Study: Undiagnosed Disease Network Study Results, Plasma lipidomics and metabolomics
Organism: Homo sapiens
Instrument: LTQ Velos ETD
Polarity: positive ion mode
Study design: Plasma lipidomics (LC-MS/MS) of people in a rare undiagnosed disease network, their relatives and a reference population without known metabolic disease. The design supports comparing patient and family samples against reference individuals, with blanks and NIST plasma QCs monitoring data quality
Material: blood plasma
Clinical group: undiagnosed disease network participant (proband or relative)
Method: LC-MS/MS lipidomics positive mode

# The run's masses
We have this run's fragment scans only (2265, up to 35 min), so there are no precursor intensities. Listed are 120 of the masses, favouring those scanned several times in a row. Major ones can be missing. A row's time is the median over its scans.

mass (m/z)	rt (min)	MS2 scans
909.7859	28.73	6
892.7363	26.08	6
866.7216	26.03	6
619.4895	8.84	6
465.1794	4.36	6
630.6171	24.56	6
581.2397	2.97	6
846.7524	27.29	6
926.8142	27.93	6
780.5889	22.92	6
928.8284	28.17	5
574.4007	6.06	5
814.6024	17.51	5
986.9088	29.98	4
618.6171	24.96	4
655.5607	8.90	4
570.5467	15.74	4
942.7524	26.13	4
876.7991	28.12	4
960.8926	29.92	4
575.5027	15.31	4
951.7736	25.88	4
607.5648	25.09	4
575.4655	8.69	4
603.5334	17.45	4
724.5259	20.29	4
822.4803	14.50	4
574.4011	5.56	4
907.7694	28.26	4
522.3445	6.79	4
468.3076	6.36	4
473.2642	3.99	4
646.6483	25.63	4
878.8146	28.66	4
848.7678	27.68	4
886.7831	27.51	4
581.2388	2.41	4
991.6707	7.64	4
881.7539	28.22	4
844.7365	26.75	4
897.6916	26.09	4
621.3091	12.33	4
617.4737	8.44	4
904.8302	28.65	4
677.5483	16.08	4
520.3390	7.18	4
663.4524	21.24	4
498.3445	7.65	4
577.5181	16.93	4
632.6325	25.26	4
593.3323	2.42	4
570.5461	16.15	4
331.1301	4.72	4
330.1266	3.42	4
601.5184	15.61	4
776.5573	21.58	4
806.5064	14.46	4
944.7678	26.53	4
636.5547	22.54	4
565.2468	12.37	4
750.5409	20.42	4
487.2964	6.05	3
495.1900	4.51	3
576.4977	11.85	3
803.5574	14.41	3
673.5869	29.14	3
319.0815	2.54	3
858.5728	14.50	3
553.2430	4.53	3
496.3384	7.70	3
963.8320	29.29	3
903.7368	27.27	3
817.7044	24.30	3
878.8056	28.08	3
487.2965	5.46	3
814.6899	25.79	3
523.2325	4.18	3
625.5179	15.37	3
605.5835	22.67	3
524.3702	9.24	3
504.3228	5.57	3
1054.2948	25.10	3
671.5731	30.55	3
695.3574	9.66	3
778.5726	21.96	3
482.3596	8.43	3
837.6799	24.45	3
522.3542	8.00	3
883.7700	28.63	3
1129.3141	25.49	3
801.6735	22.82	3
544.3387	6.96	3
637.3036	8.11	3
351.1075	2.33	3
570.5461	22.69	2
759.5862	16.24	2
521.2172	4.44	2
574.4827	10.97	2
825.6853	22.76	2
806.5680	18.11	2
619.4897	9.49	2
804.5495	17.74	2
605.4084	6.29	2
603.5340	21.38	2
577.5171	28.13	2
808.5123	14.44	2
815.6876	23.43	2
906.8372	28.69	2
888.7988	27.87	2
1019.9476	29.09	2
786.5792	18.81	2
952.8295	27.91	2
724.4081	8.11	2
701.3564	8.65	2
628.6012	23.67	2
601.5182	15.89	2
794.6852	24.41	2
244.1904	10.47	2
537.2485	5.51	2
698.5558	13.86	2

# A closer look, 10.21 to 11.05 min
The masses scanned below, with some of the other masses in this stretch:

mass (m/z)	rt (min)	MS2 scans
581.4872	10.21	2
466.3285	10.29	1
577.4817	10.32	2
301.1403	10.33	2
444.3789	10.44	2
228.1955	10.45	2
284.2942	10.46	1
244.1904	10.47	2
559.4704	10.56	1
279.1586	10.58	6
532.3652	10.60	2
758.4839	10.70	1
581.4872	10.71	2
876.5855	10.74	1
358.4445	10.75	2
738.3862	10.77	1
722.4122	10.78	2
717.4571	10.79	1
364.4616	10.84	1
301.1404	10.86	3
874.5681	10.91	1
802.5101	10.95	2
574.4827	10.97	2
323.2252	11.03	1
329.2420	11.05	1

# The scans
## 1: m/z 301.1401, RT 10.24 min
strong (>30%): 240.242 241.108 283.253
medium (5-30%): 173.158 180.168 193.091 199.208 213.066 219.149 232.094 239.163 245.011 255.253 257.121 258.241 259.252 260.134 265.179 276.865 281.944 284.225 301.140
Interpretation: Ion formula probably C16H22NaO4+. This scan alone may not settle the call. Much of the strong signal is not assigned to this ion.

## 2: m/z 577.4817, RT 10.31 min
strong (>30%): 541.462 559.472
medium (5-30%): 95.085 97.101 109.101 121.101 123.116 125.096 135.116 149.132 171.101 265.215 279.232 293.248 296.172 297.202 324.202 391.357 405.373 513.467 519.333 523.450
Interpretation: Ion formula C36H65O5+; adduct and structure open. (p = 0.95).
Peak formulas, by exact mass:
- 559.472 C36H63O4+ (H2O lost)
- 541.462 C36H61O3+ (2 H2O lost)
- 523.450 C36H59O2+ (3 H2O lost)
- 513.467 C35H61O2+ (CH2O2 + H2O lost)
- 405.373 C27H49O2+
- 391.357 C26H47O2+
- 293.248 C19H33O2+
- 279.232 C18H31O2+
- 265.215 C17H29O2+
- 171.101 C9H15O3+
- 149.132 C11H17+
- 135.116 C10H15+
- 125.096 C8H13O+
- 123.116 C9H15+
- 121.101 C9H13+
- 109.101 C8H13+
- 97.101 C7H13+
- 95.085 C7H11+

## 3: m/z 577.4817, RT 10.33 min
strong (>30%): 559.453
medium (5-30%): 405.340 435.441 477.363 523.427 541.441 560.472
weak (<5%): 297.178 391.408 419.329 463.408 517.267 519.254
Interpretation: Ion formula C36H65O5+; adduct and structure open. This scan alone may not settle the call. Much of the strong signal is not assigned to this ion.

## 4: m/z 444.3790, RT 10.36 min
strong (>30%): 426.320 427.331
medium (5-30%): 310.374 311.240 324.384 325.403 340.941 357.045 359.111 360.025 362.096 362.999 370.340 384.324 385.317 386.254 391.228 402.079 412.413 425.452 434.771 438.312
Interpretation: Reads as siloxane background ion. This scan alone may not settle the call. (p = 0.93)

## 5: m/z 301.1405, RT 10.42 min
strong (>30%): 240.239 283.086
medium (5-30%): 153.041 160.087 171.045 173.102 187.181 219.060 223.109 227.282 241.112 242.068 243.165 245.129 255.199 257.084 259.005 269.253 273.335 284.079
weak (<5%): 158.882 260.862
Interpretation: Ion formula C16H22NaO4+; adduct and structure open. Another ion of the same compound would help confirm this. Much of the strong signal is not assigned to this ion.

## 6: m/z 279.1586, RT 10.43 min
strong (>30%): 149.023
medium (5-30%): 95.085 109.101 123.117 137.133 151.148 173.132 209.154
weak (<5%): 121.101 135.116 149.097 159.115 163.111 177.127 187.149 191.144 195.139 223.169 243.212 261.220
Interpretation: Ion C16H23O4+, likely [M+H]+ of C16H22O4; structure open. (p = 0.93). Class: Benzene and substituted derivatives.
Peak formulas, by exact mass:
- 209.154 C13H21O2+ (C3H2O2 lost)
- 195.139 C12H19O2+ (C4H4O2 lost)
- 191.144 C13H19O+ (C3H4O3 lost)
- 173.132 C13H17+
- 151.148 C11H19+
- 149.023 C8H5O3+
- 137.133 C10H17+
- 123.117 C9H15+
- 109.101 C8H13+
- 95.085 C7H11+

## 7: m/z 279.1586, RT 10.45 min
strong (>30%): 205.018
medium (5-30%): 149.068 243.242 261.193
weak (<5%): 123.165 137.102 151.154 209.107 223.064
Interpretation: Ion formula C16H23O4+; adduct and structure open. This scan alone may not settle the call. Much of the strong signal is not assigned to this ion.

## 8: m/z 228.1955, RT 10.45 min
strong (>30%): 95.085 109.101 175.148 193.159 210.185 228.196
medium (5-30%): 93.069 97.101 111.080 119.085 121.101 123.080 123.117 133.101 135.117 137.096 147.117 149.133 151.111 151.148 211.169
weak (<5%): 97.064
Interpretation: Ion formula C13H26NO2+; adduct and structure open. (p = 1.00). Class: Fatty Acyls.
Peak formulas, by exact mass:
- 228.196 precursor
- 211.169 C13H23O2+ (NH3 lost)
- 210.185 C13H24NO+ (H2O lost)
- 193.159 C13H21O+ (H2O + NH3 lost)
- 175.148 C13H19+ (2 H2O + NH3 lost)
- 151.148 C11H19+ (C2H7NO2 lost)
- 151.111 C10H15O+
- 149.133 C11H17+
- 147.117 C11H15+
- 135.117 C10H15+
- 133.101 C10H13+
- 123.117 C9H15+
- 123.080 C8H11O+
- 121.101 C9H13+
- 119.085 C9H11+
- 111.080 C7H11O+
- 109.101 C8H13+
- 97.101 C7H13+
- 97.064 C6H9O+
- 95.085 C7H11+
- 93.069 C7H9+

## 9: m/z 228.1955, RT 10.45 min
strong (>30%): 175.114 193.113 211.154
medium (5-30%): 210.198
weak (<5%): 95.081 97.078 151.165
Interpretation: Ion formula C13H26NO2+; adduct and structure open. This scan alone may not settle the call. Much of the strong signal is not assigned to this ion.

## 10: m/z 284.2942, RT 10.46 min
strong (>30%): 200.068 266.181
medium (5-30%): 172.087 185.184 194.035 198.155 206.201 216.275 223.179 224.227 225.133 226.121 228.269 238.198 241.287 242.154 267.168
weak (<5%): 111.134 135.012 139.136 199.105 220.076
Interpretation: Ion formula probably C18H38NO+.

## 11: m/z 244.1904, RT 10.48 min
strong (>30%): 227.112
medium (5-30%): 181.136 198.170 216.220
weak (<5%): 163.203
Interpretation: Ion formula probably C13H26NO3+. This scan alone may not settle the call. Much of the strong signal is not assigned to this ion.

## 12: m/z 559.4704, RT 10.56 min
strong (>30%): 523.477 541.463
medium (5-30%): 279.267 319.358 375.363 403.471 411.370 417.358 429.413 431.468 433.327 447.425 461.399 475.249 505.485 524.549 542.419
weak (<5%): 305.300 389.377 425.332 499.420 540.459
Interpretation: Ion formula probably C36H63O4+. (p = 0.83).
Peak formulas, by exact mass:
- 541.463 C36H61O3+ (H2O lost)
- 461.399 C30H53O3+ (C6H10O lost)
- 389.377 C27H49O+
- 375.363 C26H47O+
- 279.267 C19H35O+

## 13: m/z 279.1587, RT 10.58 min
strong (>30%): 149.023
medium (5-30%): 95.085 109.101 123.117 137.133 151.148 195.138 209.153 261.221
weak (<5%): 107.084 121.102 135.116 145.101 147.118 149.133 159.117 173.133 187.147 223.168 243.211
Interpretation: Ion C16H23O4+, likely [M+H]+ of C16H22O4; structure open. (p = 0.98). Class: Benzene and substituted derivatives.
Peak formulas, by exact mass:
- 209.153 C13H21O2+ (C3H2O2 lost)
- 195.138 C12H19O2+ (C4H4O2 lost)
- 173.133 C13H17+
- 159.117 C12H15+
- 151.148 C11H19+
- 149.133 C11H17+
- 149.023 C8H5O3+
- 137.133 C10H17+
- 123.117 C9H15+
- 109.101 C8H13+
- 95.085 C7H11+

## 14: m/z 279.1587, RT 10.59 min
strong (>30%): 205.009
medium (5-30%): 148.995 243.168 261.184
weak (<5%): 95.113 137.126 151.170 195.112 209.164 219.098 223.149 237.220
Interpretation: Ion formula C16H23O4+; adduct and structure open. This scan alone may not settle the call. Much of the strong signal is not assigned to this ion.

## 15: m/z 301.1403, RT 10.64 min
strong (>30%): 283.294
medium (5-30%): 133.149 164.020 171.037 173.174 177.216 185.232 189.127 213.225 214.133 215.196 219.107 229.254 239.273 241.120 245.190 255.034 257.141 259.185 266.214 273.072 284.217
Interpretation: Ion formula probably C16H22NaO4+. This scan alone may not settle the call. Much of the strong signal is not assigned to this ion.

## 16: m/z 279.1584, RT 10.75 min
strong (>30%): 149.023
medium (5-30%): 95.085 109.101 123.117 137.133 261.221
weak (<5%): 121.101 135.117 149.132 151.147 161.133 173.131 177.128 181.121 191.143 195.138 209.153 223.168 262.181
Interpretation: Ion C16H23O4+, likely [M+H]+ of C16H22O4; structure open. (p = 0.94). Class: Benzene and substituted derivatives.
Peak formulas, by exact mass:
- 209.153 C13H21O2+ (C3H2O2 lost)
- 195.138 C12H19O2+ (C4H4O2 lost)
- 173.131 C13H17+
- 151.147 C11H19+
- 149.023 C8H5O3+
- 137.133 C10H17+
- 123.117 C9H15+
- 109.101 C8H13+
- 95.085 C7H11+

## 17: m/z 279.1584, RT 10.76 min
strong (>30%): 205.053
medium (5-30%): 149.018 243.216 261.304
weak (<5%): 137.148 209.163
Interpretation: Ion formula C16H23O4+; adduct and structure open. This scan alone may not settle the call. Much of the strong signal is not assigned to this ion.

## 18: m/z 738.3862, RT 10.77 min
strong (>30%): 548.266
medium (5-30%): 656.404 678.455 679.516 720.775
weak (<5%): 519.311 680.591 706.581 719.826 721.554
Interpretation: Likely Antioxidant TH-1790, Cc1cc(C(C)(C)C)c(O)c(C)c1Cn1c(=O)n(Cc2c(C)cc(C(C)(C)C)c(O)c2C)c(=O)n(Cc2c(C)cc(C(C)(C)C)c(O)c2C)c1=O (C42H57N3O6, [M+K]+). Another ion of the same compound would help confirm this. (p = 0.74).
Peak formulas, by exact mass:
- 656.404 C40H54N3O5+ (C2H3KO lost)
- 548.266 C33H39KN3O2+

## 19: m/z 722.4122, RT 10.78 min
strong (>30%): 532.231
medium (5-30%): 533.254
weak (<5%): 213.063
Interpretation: Elutes with scan 18, and the two masses fit one molecule, C42H57N3O6, as [M+K]+ there and [M+Na]+ here. Tentatively Antioxidant TH-1790, Cc1cc(C(C)(C)C)c(O)c(C)c1Cn1c(=O)n(Cc2c(C)cc(C(C)(C)C)c(O)c2C)c(=O)n(Cc2c(C)cc(C(C)(C)C)c(O)c2C)c1=O (C42H57N3O6, [M+Na]+). (p = 0.53). Class: Benzene and substituted derivatives. This scan alone may not settle the call.
Peak formulas, by exact mass:
- 533.254 C33H36NNaO4+•
- 213.063 C10H10N2NaO2+
Candidates for C42H57N3O6 [M+Na]+, with the chance of each:
- Antioxidant TH-1790, Cc1cc(C(C)(C)C)c(O)c(C)c1Cn1c(=O)n(Cc2c(C)cc(C(C)(C)C)c(O)c2C)c(=O)n(Cc2c(C)cc(C(C)(C)C)c(O)c2C)c1=O (53%)
- CCc1cc(Cn2c(=O)n(Cc3cc(CC)c(O)c(C(C)(C)C)c3)c(=O)n(Cc3cc(CC)c(O)c(C(C)(C)C)c3)c2=O)cc(C(C)(C)C)c1O (3%)
- CC(C)c1cc(Cn2c(=O)n(Cc3cc(C(C)C)c(O)c(C(C)C)c3)c(=O)n(Cc3cc(C(C)C)c(O)c(C(C)C)c3)c2=O)cc(C(C)C)c1O (3%)
- none of these (41%)

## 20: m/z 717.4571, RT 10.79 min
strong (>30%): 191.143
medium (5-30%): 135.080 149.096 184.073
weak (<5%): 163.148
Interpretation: Comes out with scan 18, and the two masses fit one molecule, C42H57N3O6, as [M+K]+ there and [M+NH4]+ here. Likely Antioxidant TH-1790, Cc1cc(C(C)(C)C)c(O)c(C)c1Cn1c(=O)n(Cc2c(C)cc(C(C)(C)C)c(O)c2C)c(=O)n(Cc2c(C)cc(C(C)(C)C)c(O)c2C)c1=O (C42H57N3O6, [M+NH4]+). (p = 0.82).
Peak formulas, by exact mass:
- 191.143 C13H19O+ (*Cc1c(C)cc(C(C)(C)C)c(O)c1C)
- 163.148 C12H19+
- 149.096 C10H13O+
- 135.080 C9H11O+
Candidates for C42H57N3O6 [M+NH4]+, with the chance of each:
- Antioxidant TH-1790, Cc1cc(C(C)(C)C)c(O)c(C)c1Cn1c(=O)n(Cc2c(C)cc(C(C)(C)C)c(O)c2C)c(=O)n(Cc2c(C)cc(C(C)(C)C)c(O)c2C)c1=O (82%)
- none of these (18%)

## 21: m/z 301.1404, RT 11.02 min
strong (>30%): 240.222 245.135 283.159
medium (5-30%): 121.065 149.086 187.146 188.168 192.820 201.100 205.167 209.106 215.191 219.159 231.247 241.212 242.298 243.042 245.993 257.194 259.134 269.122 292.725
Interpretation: Ion formula probably C16H22NaO4+. This scan alone may not settle the call. Much of the strong signal is not assigned to this ion.

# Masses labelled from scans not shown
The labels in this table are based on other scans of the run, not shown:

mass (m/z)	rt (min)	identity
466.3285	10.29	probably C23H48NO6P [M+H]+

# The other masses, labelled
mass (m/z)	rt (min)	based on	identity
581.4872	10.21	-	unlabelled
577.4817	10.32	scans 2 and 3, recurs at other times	C36H65O5+ (perhaps background, or a peak's tail)
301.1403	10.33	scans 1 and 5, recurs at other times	tentatively C16H22NaO4+ (the spectrum may be mixed) (perhaps background, or a peak's tail)
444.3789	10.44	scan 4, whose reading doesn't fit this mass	unlabelled
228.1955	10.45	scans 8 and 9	C13H26NO2+
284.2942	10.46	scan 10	tentatively C18H38NO+
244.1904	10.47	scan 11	tentatively C13H26NO3+ (the spectrum may be mixed)
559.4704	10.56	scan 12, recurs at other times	tentatively C36H63O4+ (perhaps background, or a peak's tail)
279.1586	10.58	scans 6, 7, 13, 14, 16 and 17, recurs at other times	probably C16H22O4 [M+H]+ (perhaps background, or a peak's tail)
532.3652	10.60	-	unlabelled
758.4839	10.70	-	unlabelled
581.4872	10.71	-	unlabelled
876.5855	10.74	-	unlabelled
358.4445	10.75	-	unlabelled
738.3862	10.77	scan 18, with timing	probably [M+K]+ of the molecule that gives 717.4571 (likely Antioxidant TH-1790), usually a lab contaminant
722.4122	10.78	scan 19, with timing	probably [M+Na]+ of the molecule that gives 717.4571 (likely Antioxidant TH-1790), usually a lab contaminant
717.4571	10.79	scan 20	likely Antioxidant TH-1790, C42H57N3O6 [M+NH4]+, usually a lab contaminant
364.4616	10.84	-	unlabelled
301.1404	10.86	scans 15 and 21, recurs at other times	tentatively C16H22NaO4+ (the spectrum may be mixed) (perhaps background, or a peak's tail)
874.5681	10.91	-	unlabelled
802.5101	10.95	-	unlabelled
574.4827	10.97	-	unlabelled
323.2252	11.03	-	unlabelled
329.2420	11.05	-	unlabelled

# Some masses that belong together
- At 10.79 min, 3 masses probably come from one molecule, likely Antioxidant TH-1790 (C42H57N3O6), usually a lab contaminant: 717.4571 [M+NH4]+, 722.4122 [M+Na]+ and 738.3862 [M+K]+.